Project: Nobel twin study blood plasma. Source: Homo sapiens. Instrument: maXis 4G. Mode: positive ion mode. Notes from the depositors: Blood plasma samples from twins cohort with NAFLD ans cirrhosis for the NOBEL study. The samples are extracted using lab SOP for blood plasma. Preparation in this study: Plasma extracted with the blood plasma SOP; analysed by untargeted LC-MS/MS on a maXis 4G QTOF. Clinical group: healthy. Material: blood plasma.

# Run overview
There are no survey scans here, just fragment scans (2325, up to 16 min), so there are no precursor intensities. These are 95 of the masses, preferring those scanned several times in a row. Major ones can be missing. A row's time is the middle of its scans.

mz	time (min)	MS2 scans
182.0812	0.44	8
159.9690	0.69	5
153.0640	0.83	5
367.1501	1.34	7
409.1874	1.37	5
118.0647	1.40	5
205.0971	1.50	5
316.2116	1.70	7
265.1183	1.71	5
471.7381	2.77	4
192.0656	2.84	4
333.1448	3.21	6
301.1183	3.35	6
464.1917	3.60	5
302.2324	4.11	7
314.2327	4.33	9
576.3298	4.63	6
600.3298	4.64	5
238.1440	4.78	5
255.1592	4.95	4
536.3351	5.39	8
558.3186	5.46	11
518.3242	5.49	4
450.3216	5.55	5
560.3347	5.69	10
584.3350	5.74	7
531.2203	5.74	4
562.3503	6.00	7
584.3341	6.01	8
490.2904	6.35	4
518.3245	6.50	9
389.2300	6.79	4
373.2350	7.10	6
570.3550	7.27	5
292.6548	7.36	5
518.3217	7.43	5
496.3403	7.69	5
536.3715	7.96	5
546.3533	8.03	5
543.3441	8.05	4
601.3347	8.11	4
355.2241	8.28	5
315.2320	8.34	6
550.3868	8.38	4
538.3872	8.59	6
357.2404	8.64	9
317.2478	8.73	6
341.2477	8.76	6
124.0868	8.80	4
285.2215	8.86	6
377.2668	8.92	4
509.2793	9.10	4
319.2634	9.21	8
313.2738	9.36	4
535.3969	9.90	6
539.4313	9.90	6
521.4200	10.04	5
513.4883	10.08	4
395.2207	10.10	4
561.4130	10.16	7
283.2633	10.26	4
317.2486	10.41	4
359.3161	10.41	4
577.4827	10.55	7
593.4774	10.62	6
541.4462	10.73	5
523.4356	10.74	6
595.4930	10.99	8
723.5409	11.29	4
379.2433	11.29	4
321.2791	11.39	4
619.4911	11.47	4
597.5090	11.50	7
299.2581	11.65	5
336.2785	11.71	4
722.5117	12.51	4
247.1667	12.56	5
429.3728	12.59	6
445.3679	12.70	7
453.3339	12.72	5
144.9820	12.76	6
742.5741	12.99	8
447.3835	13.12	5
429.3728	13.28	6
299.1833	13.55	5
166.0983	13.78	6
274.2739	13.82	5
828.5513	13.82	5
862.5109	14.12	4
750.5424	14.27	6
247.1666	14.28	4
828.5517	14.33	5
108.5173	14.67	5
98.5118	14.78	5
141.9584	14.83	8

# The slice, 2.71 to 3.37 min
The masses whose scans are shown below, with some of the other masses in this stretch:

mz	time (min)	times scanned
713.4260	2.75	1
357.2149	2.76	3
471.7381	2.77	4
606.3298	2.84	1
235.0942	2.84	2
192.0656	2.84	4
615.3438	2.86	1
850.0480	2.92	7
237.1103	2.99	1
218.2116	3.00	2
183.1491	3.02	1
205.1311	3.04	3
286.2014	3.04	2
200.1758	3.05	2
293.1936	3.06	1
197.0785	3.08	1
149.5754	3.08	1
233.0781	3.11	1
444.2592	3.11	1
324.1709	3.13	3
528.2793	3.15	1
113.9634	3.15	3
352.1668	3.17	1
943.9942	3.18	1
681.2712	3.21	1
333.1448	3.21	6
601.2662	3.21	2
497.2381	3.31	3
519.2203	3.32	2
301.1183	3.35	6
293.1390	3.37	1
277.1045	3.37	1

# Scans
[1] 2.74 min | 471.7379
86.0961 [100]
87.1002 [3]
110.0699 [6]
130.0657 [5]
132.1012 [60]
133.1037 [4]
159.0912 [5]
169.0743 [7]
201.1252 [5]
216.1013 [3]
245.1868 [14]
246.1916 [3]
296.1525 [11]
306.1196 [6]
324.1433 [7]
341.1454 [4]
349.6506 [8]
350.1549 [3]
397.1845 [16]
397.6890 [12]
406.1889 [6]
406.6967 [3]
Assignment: Small ions: 159.0912 C10H11N2+, 86.0961 C5H12N+. Formula: undetermined. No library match.

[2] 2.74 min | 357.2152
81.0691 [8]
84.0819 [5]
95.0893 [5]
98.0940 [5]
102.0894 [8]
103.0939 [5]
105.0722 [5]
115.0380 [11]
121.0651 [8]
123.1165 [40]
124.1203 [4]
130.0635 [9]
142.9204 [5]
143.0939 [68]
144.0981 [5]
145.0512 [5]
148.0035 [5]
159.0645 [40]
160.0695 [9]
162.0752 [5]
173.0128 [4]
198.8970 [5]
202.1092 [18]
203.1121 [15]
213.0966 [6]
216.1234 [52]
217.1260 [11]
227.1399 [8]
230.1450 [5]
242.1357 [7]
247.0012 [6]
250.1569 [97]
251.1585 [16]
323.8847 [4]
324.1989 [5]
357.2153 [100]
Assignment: Small ions: 123.1165 C9H15+, 121.0651 C8H9O+, 81.0691 C6H9+. Formula: undetermined. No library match.

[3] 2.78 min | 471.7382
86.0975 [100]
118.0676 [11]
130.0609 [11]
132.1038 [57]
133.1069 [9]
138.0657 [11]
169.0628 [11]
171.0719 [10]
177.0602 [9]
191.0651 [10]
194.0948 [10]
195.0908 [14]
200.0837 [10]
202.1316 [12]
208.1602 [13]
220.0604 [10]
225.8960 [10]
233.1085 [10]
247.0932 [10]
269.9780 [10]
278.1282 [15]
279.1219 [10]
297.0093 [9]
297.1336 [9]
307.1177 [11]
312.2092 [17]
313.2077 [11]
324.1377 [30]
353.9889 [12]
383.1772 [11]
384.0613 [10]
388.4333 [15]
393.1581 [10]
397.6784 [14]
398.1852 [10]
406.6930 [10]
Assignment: Small ions: 138.0657 C6H8N3O+. Formula: undetermined. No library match.

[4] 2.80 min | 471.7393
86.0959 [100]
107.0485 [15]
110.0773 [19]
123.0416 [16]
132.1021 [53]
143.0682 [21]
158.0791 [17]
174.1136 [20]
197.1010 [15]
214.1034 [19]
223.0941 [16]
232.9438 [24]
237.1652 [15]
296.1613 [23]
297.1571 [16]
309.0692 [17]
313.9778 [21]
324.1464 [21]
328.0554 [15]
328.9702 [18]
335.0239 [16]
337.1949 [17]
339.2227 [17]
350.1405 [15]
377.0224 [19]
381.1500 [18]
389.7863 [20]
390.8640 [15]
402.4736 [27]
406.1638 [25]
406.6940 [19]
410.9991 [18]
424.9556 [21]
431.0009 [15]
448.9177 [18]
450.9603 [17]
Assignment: Small ions: 132.1021 C6H14NO2+, 86.0959 C5H12N+. Formula: undetermined. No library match.

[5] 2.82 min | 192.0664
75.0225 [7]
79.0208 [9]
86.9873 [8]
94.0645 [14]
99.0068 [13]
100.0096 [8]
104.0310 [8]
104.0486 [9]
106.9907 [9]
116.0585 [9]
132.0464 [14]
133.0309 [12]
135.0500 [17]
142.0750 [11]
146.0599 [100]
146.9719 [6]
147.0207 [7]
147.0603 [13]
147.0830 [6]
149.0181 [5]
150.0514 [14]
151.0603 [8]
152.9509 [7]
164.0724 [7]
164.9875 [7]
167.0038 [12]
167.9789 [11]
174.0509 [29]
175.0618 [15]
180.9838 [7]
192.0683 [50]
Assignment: Ion formula C10H10NO3+; adduct and structure open. This scan alone may not settle the call. Estimated probability 0.98.
Peaks:
175.0618: C10H9NO2+•
146.0599: C9H8NO+ loss of CH2O2
104.0486: C7H6N+ loss of C3H4O3
99.0068: C4H3O3+ loss of C6H7N
94.0645: C6H8N+ loss of C4H2O3

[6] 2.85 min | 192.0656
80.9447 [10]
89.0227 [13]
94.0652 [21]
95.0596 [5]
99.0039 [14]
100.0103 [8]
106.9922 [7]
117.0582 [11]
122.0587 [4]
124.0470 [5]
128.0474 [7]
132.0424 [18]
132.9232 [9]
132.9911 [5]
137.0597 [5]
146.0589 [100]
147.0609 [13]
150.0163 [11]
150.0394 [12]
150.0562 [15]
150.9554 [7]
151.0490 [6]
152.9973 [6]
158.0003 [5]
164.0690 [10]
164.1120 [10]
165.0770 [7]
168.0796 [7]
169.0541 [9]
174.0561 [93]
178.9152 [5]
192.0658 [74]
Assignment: Likely formula C10H9NO3 ([M+H]+, ion C10H10NO3+).

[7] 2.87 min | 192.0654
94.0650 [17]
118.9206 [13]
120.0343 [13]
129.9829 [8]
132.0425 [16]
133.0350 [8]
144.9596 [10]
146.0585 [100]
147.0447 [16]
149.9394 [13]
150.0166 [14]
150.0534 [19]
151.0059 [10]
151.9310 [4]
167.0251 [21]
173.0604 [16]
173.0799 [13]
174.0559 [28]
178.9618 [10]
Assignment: Precursor loses CH3NO to 147.0447. Small ions: 94.0650 C6H8N+. Formula: undetermined. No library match.

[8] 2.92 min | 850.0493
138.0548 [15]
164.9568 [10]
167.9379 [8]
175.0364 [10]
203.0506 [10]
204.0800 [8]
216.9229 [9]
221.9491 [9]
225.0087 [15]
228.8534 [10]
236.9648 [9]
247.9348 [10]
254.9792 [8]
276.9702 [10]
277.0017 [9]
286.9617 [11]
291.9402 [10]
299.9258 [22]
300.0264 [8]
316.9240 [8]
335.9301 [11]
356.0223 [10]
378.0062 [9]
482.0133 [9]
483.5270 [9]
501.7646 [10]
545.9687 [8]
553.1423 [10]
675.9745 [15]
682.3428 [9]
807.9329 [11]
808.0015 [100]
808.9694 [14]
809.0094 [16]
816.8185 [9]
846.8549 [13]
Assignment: Precursor loses C3H6 to 808.0015. Small ions: 138.0548 C7H8NO2+. Formula: undetermined. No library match.

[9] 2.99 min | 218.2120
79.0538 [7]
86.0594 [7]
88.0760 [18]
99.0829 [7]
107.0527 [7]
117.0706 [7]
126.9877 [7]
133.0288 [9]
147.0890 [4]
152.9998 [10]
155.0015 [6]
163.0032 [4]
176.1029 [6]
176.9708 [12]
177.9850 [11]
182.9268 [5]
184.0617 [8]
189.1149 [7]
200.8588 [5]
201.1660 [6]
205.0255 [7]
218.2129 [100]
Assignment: Small ions: 88.0760 C4H10NO+. Formula: undetermined. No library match.

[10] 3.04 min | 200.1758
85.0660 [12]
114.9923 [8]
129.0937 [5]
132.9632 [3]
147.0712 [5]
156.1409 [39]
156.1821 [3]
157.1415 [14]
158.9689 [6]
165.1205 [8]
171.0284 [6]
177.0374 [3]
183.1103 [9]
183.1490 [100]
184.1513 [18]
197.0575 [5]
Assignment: Likely formula C10H21N3O ([M+H]+, ion C10H22N3O+). This scan alone may not settle the call. Estimated probability 0.75.
Peaks:
183.1490: C10H19N2O+ loss of NH3

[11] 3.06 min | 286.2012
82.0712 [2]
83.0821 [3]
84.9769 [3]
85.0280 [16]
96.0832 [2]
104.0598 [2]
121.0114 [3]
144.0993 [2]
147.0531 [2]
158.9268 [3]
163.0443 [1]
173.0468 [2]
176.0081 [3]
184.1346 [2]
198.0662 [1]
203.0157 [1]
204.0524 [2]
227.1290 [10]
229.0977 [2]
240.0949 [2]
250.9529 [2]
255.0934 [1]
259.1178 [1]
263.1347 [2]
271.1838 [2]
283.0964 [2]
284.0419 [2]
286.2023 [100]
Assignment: Ion formula C15H28NO4+; adduct and structure open.

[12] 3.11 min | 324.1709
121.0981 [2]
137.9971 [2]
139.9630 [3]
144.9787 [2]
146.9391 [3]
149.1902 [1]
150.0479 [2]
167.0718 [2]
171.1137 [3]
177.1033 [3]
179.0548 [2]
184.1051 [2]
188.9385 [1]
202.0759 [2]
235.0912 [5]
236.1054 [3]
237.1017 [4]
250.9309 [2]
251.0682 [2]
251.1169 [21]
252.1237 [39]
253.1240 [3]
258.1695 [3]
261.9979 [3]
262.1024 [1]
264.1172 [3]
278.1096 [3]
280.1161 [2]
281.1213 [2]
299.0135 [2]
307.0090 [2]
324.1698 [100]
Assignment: Best ion formula, uncertain: C19H22N3O2+.

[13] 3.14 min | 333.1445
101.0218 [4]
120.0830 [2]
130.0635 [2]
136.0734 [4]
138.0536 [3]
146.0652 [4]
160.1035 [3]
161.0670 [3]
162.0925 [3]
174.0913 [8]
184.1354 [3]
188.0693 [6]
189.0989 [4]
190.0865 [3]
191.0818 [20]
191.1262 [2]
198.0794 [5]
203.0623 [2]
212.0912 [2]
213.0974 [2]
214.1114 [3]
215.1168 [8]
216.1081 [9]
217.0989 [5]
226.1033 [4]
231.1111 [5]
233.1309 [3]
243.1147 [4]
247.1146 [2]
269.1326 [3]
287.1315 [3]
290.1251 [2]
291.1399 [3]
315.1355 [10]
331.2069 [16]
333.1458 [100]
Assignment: Ion formula C17H21N2O5+; adduct and structure open. This scan alone may not settle the call.

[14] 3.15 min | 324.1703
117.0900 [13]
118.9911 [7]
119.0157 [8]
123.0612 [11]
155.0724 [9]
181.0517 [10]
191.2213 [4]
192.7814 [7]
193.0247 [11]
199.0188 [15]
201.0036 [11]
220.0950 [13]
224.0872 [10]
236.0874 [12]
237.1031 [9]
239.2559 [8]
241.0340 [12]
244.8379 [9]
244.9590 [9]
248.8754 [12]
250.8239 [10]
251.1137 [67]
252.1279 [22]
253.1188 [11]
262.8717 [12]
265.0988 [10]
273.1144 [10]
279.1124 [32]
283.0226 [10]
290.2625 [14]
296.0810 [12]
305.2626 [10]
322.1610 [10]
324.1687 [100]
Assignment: Likely formula C19H21N3O2 ([M+H]+, ion C19H22N3O2+). Some main peaks are unassigned, so the spectrum may be mixed.

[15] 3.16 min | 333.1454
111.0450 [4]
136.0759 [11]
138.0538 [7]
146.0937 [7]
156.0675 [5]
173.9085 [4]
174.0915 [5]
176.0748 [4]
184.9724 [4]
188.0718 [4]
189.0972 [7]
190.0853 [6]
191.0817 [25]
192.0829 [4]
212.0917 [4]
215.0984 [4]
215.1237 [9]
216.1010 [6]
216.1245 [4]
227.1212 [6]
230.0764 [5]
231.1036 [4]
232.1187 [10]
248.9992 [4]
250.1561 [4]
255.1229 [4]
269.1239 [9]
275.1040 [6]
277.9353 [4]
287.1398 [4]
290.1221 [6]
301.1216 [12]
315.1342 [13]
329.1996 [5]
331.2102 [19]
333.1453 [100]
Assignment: Best ion formula, uncertain: C17H21N2O5+. This scan alone may not settle the call.

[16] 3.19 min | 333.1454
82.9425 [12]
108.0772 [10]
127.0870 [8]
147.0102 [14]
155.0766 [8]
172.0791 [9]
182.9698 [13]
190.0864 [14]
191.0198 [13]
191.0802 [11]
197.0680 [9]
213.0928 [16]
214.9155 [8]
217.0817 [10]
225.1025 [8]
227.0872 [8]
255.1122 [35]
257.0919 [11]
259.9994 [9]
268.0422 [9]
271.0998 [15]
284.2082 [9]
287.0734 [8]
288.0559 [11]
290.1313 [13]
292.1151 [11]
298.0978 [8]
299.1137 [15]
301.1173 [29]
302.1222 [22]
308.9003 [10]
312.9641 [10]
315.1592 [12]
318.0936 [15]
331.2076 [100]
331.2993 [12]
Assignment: Best ion formula, uncertain: C17H21N2O5+. This scan alone may not settle the call. Some main peaks are unassigned, so the spectrum may be mixed.

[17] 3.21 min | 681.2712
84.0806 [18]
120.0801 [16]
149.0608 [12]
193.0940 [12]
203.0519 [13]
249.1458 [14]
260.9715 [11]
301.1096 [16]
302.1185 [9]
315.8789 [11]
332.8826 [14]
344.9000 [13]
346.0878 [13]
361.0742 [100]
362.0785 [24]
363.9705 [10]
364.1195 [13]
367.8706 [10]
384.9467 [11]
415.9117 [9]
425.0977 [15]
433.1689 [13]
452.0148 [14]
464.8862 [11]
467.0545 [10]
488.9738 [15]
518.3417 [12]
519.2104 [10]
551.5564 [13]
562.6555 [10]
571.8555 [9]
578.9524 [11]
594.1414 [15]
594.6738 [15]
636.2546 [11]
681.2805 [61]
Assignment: Small ions: 120.0801 C8H10N+, 84.0806 C5H10N+. Formula: undetermined. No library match.

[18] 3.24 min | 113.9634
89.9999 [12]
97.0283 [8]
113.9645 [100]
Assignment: Reads as inorganic or metal-containing ion. This scan alone may not settle the call. Estimated probability 0.78.

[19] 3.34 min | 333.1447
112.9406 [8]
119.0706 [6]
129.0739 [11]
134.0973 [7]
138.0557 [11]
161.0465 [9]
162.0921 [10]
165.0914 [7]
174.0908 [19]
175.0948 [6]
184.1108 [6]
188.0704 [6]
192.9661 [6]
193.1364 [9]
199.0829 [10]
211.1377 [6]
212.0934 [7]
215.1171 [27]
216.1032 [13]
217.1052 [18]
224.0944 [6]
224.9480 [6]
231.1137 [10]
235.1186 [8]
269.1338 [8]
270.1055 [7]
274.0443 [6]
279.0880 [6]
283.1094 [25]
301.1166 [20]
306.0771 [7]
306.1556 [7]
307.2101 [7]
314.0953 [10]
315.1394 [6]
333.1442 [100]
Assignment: Ion formula C17H21N2O5+; adduct and structure open. This scan alone may not settle the call.

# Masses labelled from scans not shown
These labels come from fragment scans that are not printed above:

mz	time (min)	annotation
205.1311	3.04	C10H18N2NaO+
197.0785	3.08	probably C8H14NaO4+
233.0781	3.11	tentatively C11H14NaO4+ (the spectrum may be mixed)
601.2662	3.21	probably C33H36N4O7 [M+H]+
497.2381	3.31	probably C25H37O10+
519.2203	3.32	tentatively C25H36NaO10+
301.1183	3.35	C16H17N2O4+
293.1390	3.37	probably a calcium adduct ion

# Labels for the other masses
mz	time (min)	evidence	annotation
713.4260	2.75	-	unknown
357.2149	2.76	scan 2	unknown
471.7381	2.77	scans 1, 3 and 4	unknown
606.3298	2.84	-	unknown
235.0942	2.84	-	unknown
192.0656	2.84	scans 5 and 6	probably C10H9NO3 [M+H]+
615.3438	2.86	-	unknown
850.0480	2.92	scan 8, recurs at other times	unknown (perhaps background, or a peak's tail)
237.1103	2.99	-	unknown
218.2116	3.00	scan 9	unknown
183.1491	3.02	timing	probably [M+H-NH3]+ of the molecule that gives 200.1758 (C10H21N3O)
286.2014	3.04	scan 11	probably C15H28NO4+
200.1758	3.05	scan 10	probably C10H21N3O [M+H]+
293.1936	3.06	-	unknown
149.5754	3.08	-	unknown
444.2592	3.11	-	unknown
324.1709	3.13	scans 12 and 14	probably C19H21N3O2 [M+H]+ (the spectrum may be mixed)
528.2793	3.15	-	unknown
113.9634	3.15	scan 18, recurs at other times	probably an inorganic or metal-containing ion (perhaps background, or a peak's tail)
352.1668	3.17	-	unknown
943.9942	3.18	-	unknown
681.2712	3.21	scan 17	unknown
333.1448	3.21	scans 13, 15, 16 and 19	probably C17H21N2O5+
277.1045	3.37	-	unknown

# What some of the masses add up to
- At 3.05 min, 2 masses probably come from one molecule, C10H21N3O: 200.1758 [M+H]+ and 183.1491 [M+H-NH3]+.